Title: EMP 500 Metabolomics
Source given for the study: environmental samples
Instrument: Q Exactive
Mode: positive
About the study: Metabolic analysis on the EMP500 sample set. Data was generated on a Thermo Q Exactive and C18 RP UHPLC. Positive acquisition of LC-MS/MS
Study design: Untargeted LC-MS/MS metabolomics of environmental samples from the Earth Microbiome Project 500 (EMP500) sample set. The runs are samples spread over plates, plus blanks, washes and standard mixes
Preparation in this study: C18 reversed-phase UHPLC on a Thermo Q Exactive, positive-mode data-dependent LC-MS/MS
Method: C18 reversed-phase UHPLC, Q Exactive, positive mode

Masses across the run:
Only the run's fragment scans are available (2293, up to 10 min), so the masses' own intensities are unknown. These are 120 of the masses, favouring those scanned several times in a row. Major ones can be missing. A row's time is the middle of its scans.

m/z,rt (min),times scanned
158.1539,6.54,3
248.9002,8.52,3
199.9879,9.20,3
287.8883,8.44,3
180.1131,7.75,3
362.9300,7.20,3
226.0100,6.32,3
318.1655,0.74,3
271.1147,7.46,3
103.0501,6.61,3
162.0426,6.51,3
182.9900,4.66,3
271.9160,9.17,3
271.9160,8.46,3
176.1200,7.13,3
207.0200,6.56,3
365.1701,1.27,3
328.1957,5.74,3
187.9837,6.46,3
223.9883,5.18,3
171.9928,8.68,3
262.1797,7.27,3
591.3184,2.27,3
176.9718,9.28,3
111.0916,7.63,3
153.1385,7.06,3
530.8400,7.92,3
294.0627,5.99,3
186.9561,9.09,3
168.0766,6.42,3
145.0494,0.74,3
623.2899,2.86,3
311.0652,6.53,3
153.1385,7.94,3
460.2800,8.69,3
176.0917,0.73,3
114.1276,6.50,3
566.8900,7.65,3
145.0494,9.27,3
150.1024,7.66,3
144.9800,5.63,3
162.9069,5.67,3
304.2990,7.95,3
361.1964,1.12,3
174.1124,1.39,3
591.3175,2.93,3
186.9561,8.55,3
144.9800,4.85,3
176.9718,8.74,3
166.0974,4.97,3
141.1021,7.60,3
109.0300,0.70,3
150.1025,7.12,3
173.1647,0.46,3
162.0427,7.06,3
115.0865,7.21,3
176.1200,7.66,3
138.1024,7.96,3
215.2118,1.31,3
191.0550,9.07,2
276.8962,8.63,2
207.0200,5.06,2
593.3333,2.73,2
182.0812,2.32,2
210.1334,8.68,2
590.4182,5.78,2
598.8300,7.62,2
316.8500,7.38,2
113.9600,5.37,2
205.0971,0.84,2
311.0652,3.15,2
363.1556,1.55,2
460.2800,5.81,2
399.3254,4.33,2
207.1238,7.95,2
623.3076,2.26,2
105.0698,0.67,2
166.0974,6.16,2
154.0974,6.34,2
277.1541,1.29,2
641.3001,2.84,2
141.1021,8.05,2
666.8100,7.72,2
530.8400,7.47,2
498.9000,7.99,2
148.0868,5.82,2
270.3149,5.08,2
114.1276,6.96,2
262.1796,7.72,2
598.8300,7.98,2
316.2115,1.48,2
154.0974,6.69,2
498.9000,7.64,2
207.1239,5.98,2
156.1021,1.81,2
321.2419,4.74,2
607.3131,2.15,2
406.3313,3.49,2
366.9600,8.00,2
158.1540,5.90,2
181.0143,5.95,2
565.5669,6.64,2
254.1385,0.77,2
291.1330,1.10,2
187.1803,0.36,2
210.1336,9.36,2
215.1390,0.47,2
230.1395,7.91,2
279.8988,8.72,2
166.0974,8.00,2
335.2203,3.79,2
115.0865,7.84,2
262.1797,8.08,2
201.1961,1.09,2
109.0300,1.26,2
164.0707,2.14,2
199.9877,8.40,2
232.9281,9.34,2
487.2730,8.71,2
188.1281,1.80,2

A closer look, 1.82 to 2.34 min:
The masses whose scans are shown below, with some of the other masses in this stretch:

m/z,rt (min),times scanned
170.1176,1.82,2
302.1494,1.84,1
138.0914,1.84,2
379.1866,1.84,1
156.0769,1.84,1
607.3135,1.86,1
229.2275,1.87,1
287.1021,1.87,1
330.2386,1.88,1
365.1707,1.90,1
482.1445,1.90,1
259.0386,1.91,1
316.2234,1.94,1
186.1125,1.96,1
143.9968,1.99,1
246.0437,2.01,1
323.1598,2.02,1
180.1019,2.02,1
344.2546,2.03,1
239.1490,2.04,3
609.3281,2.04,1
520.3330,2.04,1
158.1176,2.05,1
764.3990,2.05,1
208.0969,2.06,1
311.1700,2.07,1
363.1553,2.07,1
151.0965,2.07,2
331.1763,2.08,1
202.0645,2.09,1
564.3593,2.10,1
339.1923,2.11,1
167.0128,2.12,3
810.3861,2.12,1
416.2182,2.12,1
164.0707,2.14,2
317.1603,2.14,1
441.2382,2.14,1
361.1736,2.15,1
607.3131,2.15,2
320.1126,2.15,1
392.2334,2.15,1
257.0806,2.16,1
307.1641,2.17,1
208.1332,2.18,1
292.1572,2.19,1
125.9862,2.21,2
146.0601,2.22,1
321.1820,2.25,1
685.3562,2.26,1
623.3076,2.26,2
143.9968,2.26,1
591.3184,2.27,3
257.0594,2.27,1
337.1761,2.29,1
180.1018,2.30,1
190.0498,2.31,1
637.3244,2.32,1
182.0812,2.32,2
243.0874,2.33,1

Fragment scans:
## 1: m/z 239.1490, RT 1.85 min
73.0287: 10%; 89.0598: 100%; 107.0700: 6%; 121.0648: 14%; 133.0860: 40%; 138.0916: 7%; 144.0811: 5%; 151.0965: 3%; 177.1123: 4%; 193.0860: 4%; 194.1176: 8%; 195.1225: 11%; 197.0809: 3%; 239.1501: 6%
[M+H]+ of C10H22O6, probably pentaethylene glycol, OCCOCCOCCOCCOCCO. (p = 0.85). Class: Organooxygen compounds.
Annotated peaks: 73.0287 C3H5O2+ | 89.0598 C4H9O2+ (*CCOCCO) | 107.0700 C4H11O3+ (*OCCOCCO) | 121.0648 C8H9O+ | 133.0860 C6H13O3+ (*CCOCCOCCO) | 195.1225 C8H19O5+ loss of C2H4O | 239.1501 C10H23O6+ precursor
Candidates for C10H22O6 [M+H]+, with the chance of each: pentaethylene glycol, OCCOCCOCCOCCOCCO 85% | other 15%

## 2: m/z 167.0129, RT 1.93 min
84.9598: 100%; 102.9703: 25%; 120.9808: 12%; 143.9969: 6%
Reads as inorganic or metal-containing ion. (p = 0.80)

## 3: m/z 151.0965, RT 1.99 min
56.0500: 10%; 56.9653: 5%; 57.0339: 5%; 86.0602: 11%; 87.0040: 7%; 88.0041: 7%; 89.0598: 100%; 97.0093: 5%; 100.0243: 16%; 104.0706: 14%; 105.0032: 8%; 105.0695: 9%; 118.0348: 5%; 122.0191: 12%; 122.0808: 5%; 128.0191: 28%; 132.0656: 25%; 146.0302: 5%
Ion C6H15O4+, likely [M+H]+ of C6H14O4; structure open.

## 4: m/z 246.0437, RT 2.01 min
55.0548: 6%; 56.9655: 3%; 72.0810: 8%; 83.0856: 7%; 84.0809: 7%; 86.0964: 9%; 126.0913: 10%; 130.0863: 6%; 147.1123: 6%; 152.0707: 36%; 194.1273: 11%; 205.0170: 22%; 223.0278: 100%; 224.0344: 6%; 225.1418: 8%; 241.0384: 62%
Fragments with one fitting formula: 152.0707 C8H10NO2+, 126.0913 C7H12NO+, 84.0809 C5H10N+, 83.0856 C6H11+, 72.0810 C4H10N+, 55.0548 C4H7+.

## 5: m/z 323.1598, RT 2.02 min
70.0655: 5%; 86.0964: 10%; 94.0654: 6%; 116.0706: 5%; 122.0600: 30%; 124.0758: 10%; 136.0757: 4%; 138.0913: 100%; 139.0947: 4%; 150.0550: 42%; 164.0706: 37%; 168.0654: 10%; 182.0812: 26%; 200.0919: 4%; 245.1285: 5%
Ion formula probably C16H23N2O5+. This scan alone may not settle the call. (p = 0.76).
Annotated peaks: 70.0655 C4H8N+ | 86.0964 C5H12N+ | 94.0654 C6H8N+ | 116.0706 C5H10NO2+ | 122.0600 C7H8NO+ | 124.0758 C7H10NO+ | 138.0913 C8H12NO+ | 150.0550 C8H8NO2+ | 164.0706 C9H10NO2+ | 168.0654 C8H10NO3+ | 182.0812 C9H12NO3+ | 200.0919 C9H14NO4+ | 245.1285 C14H17N2O2+ loss of C2H6O3

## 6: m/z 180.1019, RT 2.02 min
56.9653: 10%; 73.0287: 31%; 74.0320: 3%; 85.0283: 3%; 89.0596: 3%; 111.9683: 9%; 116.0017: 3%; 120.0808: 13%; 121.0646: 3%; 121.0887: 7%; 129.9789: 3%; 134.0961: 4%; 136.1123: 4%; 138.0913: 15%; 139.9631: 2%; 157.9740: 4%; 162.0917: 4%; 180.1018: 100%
Ion formula probably C10H14NO2+. (p = 0.64).
Annotated peaks: 73.0287 C3H5O2+ | 85.0283 C4H5O2+ loss of C6H9N | 120.0808 C8H10N+ loss of C2H4O2 | 121.0646 C8H9O+ loss of C2H5NO | 121.0887 C8H11N+• | 134.0961 C9H12N+ loss of CH2O2 | 136.1123 C9H14N+ loss of CO2 | 138.0913 C8H12NO+ loss of C2H2O | 162.0917 C10H12NO+ loss of H2O | 180.1018 C10H14NO2+ precursor

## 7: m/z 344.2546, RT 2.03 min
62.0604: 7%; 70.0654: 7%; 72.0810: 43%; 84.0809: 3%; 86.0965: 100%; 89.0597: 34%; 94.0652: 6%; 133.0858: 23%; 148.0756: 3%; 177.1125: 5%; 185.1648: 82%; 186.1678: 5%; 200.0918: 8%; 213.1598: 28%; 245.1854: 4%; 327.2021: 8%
Ion C17H34N3O4+, likely [M+H]+ of C17H33N3O4; structure open. (p = 0.96). Class: Polypeptides.
Annotated peaks: 62.0604 C2H8NO+ | 70.0654 C4H8N+ | 72.0810 C4H10N+ | 86.0965 C5H12N+ | 94.0652 C6H8N+ | 185.1648 C10H21N2O+ | 200.0918 C9H14NO4+ | 213.1598 C11H21N2O2+ | 245.1854 C12H25N2O3+ loss of C5H9NO
Candidates for C17H33N3O4 [M+H]+, with the chance of each: Val-Ile-Ile, CCC(C)C(NC(=O)C(NC(=O)C(N)C(C)C)C(C)CC)C(=O)O 6% | Val-Ile-Leu, CCC(C)C(NC(=O)C(N)C(C)C)C(=O)NC(CC(C)C)C(=O)O 4% | Val-Leu-Ile, CCC(C)C(NC(=O)C(CC(C)C)NC(=O)C(N)C(C)C)C(=O)O 3% | other 87%

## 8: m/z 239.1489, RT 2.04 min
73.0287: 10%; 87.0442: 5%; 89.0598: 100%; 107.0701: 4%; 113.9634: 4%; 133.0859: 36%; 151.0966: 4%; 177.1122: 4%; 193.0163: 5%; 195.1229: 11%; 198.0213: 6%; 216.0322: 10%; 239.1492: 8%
[M+H]+ of C10H22O6, probably pentaethylene glycol, OCCOCCOCCOCCOCCO. (p = 0.86). Class: Organooxygen compounds.
Annotated peaks: 73.0287 C3H5O2+ | 87.0442 C4H7O2+ | 89.0598 C4H9O2+ (*CCOCCO) | 107.0701 C4H11O3+ (*OCCOCCO) | 133.0859 C6H13O3+ (*CCOCCOCCO) | 177.1122 C8H17O4+ (*CCOCCOCCOCCO) | 195.1229 C8H19O5+ loss of C2H4O | 239.1492 C10H23O6+ precursor
Candidates for C10H22O6 [M+H]+, with the chance of each: pentaethylene glycol, OCCOCCOCCOCCOCCO 86% | other 14%

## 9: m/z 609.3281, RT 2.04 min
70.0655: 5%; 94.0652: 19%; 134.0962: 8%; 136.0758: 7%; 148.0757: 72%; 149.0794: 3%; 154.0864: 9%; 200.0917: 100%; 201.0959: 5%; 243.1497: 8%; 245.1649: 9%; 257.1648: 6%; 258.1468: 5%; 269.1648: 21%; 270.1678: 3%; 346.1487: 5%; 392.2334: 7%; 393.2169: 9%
Ion formula probably C33H45N4O7+. This ion alone may not settle the call. (p = 0.86).
Annotated peaks: 70.0655 C4H8N+ | 94.0652 C6H8N+ | 134.0962 C9H12N+ | 136.0758 C8H10NO+ | 148.0757 C9H10NO+ | 154.0864 C8H12NO2+ | 200.0917 C9H14NO4+ | 243.1497 C15H19N2O+ | 245.1649 C15H21N2O+ | 257.1648 C16H21N2O+ | 269.1648 C17H21N2O+ | 392.2334 C24H30N3O2+ | 393.2169 C24H29N2O3+

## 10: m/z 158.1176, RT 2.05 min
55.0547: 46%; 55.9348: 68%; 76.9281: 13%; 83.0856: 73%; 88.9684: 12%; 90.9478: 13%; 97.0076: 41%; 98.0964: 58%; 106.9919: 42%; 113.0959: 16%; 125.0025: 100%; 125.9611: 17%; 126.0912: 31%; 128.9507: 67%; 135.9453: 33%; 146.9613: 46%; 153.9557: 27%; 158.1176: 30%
Ion formula C8H16NO2+; adduct and structure open. This scan alone may not settle the call. Some main peaks are unassigned, so the spectrum may be mixed.

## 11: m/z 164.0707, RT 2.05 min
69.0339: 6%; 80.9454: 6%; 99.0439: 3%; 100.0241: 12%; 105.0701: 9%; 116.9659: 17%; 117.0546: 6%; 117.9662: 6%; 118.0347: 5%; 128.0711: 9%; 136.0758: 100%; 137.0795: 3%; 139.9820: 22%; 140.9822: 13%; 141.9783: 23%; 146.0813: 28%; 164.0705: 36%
Ion formula C9H10NO2+; adduct and structure open. This scan alone may not settle the call.

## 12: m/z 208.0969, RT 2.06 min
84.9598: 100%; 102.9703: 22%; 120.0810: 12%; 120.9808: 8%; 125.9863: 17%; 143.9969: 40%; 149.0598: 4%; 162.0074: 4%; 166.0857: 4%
Probably not a sample metabolite as such: calcium adduct ion, CaC5H18N3O3+. (p = 0.67)

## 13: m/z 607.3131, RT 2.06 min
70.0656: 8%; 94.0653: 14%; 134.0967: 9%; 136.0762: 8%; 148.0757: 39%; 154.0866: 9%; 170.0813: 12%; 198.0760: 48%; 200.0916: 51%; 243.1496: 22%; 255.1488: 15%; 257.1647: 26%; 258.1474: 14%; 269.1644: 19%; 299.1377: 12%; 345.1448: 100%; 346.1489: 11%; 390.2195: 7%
[M+H]+ of C33H42N4O7; a weak lead is C=CC1=C(C)C(Cc2[nH]c(Cc3[nH]c(C=C4NC(=O)C(C)C4CC)c(C)c3CC(O)C(=O)O)c(CCC(=O)O)c2C)NC1=O or something close to it. This scan alone may not settle the call. (p = 0.50).
Annotated peaks: 70.0656 C4H8N+ | 94.0653 C6H8N+ | 134.0967 C9H12N+ | 136.0762 C8H10NO+ | 148.0757 C9H10NO+ | 154.0866 C8H12NO2+ | 170.0813 C8H12NO3+ | 198.0760 C9H12NO4+ | 200.0916 C9H14NO4+ | 243.1496 C15H19N2O+ | 255.1488 C16H19N2O+ | 257.1647 C16H21N2O+ | 269.1644 C17H21N2O+ | 299.1377 C17H19N2O3+ | 345.1448 C18H21N2O5+

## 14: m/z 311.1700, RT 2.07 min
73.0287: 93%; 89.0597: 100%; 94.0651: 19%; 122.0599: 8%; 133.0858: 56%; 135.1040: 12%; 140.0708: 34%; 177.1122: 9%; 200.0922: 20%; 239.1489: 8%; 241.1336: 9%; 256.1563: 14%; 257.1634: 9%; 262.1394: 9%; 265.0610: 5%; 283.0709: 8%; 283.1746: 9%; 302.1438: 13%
Ion C13H27O8+, likely [M+H]+ of C13H26O8; structure open. (p = 0.90).
Annotated peaks: 73.0287 C3H5O2+ | 89.0597 C4H9O2+ | 133.0858 C6H13O3+ | 177.1122 C8H17O4+ | 239.1489 C10H23O6+ loss of C3H4O2 | 283.1746 C12H27O7+ loss of CO
Candidates for C13H26O8 [M+H]+, with the chance of each: O=COCCOCCOCCOCCOCCOCCO 54% | O=C(O)CCOCCOCCOCCOCCOCCO 5% | other 41%

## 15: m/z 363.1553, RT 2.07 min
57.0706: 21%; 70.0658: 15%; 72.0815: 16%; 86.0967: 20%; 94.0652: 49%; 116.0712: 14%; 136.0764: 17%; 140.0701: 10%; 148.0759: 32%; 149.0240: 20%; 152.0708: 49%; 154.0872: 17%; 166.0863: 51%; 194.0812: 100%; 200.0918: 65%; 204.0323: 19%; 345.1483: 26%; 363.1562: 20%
Ion formula probably C18H23N2O6+. (p = 0.57).
Annotated peaks: 57.0706 C4H9+ | 70.0658 C4H8N+ | 72.0815 C4H10N+ | 86.0967 C5H12N+ | 94.0652 C6H8N+ | 116.0712 C5H10NO2+ | 136.0764 C8H10NO+ | 140.0701 C7H10NO2+ | 148.0759 C9H10NO+ | 149.0240 C8H5O3+ | 152.0708 C8H10NO2+ | 166.0863 C9H12NO2+ | 194.0812 C10H12NO3+ | 200.0918 C9H14NO4+ | 363.1562 C18H23N2O6+ precursor

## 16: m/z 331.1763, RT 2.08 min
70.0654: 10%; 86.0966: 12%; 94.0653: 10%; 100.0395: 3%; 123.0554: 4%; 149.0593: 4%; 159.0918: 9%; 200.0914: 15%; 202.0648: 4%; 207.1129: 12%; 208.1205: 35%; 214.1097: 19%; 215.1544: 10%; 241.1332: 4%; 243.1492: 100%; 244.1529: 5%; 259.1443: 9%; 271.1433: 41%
Fragments with one fitting formula: 159.0918 C10H11N2+, 94.0653 C6H8N+, 86.0966 C5H12N+, 70.0654 C4H8N+. Tentative formulas, best first: C17H23N4O3+, score 0.47.

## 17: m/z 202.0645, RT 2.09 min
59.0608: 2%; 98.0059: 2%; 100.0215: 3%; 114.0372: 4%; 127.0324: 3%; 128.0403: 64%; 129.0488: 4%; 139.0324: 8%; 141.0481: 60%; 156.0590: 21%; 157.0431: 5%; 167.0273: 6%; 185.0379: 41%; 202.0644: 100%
[M+H]+ of C7H11N3O2S; best candidate, uncertain: Ovothiol A, Cn1cnc(S)c1CC(N)C(=O)O. (p = 0.54). Class: Carboxylic acids and derivatives.
Annotated peaks: 100.0215 C4H6NS+ | 114.0372 C5H8NS+ loss of C2H4N2O2 | 127.0324 C5H7N2S+ loss of C2H5NO2 | 129.0488 C5H9N2S+ loss of C2H3NO2 | 139.0324 C6H7N2S+ loss of CH5NO2 | 141.0481 C6H9N2S+ loss of CH3NO2 | 156.0590 C6H10N3S+ loss of CH2O2 | 157.0431 C6H9N2OS+ loss of CH3NO | 167.0273 C7H7N2OS+ loss of H2O + NH3 | 185.0379 C7H9N2O2S+ loss of NH3 | 202.0644 C7H12N3O2S+ precursor
Candidates for C7H11N3O2S [M+H]+, with the chance of each: Ovothiol A, Cn1cnc(S)c1CC(N)C(=O)O 54% | Cn1cnc(CC(N)C(=O)O)c1S 9% | Cn1c(CC(N)C(=O)O)c[nH]c1=S 5% | other 32%

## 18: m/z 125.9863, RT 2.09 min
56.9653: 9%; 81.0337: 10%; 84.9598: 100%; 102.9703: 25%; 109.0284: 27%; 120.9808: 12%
Probably not a sample metabolite as such: calcium adduct ion, CaC3H4NO2+. (p = 0.65)

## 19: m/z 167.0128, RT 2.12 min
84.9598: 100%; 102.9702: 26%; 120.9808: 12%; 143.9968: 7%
Reads as inorganic or metal-containing ion. (p = 0.80)

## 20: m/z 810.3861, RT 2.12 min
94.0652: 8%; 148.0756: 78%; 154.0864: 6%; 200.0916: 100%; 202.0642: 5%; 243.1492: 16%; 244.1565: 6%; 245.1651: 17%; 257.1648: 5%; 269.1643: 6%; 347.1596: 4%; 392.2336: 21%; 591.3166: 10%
Fragments with one fitting formula: 154.0864 C8H12NO2+, 94.0652 C6H8N+.

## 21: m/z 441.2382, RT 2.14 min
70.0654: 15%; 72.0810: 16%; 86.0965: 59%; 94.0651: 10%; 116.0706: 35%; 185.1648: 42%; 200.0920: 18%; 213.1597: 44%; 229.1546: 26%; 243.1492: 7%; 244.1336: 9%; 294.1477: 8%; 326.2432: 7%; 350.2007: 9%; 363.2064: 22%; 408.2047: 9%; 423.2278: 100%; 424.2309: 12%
Ion C25H33N2O5+, likely [M+H]+ of C25H32N2O5; structure open. (p = 0.75).
Annotated peaks: 70.0654 C4H8N+ | 72.0810 C4H10N+ | 86.0965 C5H12N+ | 94.0651 C6H8N+ | 116.0706 C5H10NO2+ | 185.1648 C10H21N2O+ | 200.0920 C9H14NO4+ | 213.1597 C11H21N2O2+ | 229.1546 C11H21N2O3+ | 243.1492 C15H19N2O+ | 244.1336 C15H18NO2+ | 294.1477 C19H20NO2+ | 363.2064 C23H27N2O2+ loss of C2H6O3 | 423.2278 C25H31N2O4+ loss of H2O
Candidates for C25H32N2O5 [M+H]+, with the chance of each: Ifetroban, CCCCCNC(=O)c1coc(C2C3CCC(O3)C2Cc2ccccc2CCC(=O)O)n1 32% | other 68%

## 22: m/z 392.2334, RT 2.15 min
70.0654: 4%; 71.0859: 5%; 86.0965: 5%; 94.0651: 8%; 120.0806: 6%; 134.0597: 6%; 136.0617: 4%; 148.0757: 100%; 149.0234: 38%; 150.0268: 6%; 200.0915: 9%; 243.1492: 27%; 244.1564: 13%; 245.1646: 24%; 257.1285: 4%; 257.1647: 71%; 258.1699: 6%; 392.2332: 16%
Fragments with one fitting formula: 120.0806 C8H10N+, 94.0651 C6H8N+.

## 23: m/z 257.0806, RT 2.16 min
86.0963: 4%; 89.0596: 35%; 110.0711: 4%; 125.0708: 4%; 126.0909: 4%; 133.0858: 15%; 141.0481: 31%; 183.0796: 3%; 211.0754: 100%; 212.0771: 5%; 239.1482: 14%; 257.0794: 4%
Ion formula C15H13O4+; adduct and structure open. (p = 0.95).
Annotated peaks: 211.0754 C14H11O2+ loss of CH2O2 | 257.0794 C15H13O4+ precursor

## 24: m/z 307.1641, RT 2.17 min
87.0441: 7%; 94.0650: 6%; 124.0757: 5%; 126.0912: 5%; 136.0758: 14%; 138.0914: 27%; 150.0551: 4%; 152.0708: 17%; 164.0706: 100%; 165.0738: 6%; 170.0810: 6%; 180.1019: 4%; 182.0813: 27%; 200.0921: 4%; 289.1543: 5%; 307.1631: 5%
Ion formula C16H23N2O4+; adduct and structure open. (p = 0.99).
Annotated peaks: 87.0441 C4H7O2+ | 94.0650 C6H8N+ | 124.0757 C7H10NO+ | 126.0912 C7H12NO+ | 136.0758 C8H10NO+ | 138.0914 C8H12NO+ | 150.0551 C8H8NO2+ | 152.0708 C8H10NO2+ | 164.0706 C9H10NO2+ | 170.0810 C8H12NO3+ | 182.0813 C9H12NO3+ | 200.0921 C9H14NO4+ | 289.1543 C16H21N2O3+ loss of H2O | 307.1631 C16H23N2O4+ precursor

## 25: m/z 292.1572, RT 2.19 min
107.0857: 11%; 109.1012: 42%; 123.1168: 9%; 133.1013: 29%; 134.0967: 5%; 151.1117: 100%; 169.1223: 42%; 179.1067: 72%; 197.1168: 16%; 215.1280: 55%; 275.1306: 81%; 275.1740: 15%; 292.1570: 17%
Ion C13H26NO4S+, likely [M+NH4]+ of C13H22O4S; structure open. (p = 0.76).
Annotated peaks: 107.0857 C8H11+ | 109.1012 C8H13+ | 123.1168 C9H15+ | 133.1013 C10H13+ | 151.1117 C10H15O+ | 169.1223 C10H17O2+ | 179.1067 C11H15O2+ | 197.1168 C11H17O3+ | 215.1280 C11H19O4+ loss of C2H7NS | 275.1306 C13H23O4S+ loss of NH3 | 292.1570 C13H26NO4S+ precursor

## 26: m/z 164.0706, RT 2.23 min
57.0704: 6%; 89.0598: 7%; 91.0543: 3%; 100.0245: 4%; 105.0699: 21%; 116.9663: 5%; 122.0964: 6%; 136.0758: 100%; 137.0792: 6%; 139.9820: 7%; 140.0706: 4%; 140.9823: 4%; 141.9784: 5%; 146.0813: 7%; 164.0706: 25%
Ion formula C9H10NO2+; adduct and structure open. (p = 1.00).
Annotated peaks: 105.0699 C8H9+ loss of CHNO2 | 136.0758 C8H10NO+ loss of CO | 164.0706 C9H10NO2+ precursor
Candidates for C9H11NO3 [M+H-H2O]+, with the chance of each: Tyrosine, NC(Cc1ccc(O)cc1)C(=O)O 29% | other 71%

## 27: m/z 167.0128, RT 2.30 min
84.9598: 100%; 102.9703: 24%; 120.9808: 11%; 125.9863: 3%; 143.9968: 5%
Reads as inorganic or metal-containing ion. (p = 0.80)

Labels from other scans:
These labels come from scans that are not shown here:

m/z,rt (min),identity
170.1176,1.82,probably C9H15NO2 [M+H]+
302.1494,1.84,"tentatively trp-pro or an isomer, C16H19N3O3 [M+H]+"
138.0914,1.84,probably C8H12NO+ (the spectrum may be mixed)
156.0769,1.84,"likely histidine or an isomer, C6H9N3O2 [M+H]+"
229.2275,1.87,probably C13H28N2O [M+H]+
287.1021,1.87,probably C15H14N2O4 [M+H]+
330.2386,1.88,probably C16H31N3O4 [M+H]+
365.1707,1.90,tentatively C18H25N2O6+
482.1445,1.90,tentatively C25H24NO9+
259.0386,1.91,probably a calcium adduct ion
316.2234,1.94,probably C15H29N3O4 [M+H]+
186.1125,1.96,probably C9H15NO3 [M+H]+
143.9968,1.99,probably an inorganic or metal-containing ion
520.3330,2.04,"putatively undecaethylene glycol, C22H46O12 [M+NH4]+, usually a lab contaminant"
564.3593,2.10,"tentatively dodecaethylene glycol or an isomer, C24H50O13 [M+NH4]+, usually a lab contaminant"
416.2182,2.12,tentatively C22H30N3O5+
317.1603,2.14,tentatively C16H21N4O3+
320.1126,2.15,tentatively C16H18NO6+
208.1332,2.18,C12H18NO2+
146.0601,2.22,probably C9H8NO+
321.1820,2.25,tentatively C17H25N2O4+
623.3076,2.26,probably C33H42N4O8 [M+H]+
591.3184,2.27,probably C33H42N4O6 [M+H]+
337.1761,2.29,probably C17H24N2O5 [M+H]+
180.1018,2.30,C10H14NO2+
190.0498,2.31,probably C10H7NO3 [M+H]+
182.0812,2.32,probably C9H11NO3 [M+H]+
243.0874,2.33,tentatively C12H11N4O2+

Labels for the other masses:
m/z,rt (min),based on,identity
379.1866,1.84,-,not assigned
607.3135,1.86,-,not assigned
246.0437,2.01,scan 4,not assigned
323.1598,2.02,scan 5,tentatively C16H23N2O5+
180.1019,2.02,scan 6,tentatively C10H14NO2+
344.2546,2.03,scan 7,probably C17H33N3O4 [M+H]+
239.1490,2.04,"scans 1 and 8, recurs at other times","likely pentaethylene glycol, C10H22O6 [M+H]+, usually a lab contaminant (perhaps background, or a peak's tail)"
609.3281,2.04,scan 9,tentatively C33H45N4O7+
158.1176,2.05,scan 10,probably C8H16NO2+ (the spectrum may be mixed)
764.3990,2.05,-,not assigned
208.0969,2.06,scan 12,probably a calcium adduct ion
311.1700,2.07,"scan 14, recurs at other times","probably C13H26O8 [M+H]+ (perhaps background, or a peak's tail)"
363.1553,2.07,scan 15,tentatively C18H23N2O6+
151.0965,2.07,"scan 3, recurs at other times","probably C6H14O4 [M+H]+ (perhaps background, or a peak's tail)"
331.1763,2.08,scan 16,not assigned
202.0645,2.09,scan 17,"tentatively Ovothiol A, C7H11N3O2S [M+H]+"
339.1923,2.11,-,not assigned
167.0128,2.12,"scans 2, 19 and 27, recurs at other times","probably an inorganic or metal-containing ion (perhaps background, or a peak's tail)"
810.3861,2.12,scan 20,not assigned
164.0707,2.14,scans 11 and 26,probably C9H10NO2+
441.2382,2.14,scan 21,probably C25H32N2O5 [M+H]+
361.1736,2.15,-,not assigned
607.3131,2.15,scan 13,"tentatively C=CC1=C(C)C(Cc2[nH]c(Cc3[nH]c(C=C4NC(=O)C(C)C4CC)c(C)c3CC(O)C(=O)O)c(CCC(=O)O)c2C)NC1=O or an isomer, C33H42N4O7 [M+H]+"
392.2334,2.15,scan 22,not assigned
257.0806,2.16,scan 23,C15H13O4+
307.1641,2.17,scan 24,C16H23N2O4+
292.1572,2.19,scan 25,probably C13H22O4S [M+NH4]+
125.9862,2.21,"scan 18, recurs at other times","probably a calcium adduct ion (perhaps background, or a peak's tail)"
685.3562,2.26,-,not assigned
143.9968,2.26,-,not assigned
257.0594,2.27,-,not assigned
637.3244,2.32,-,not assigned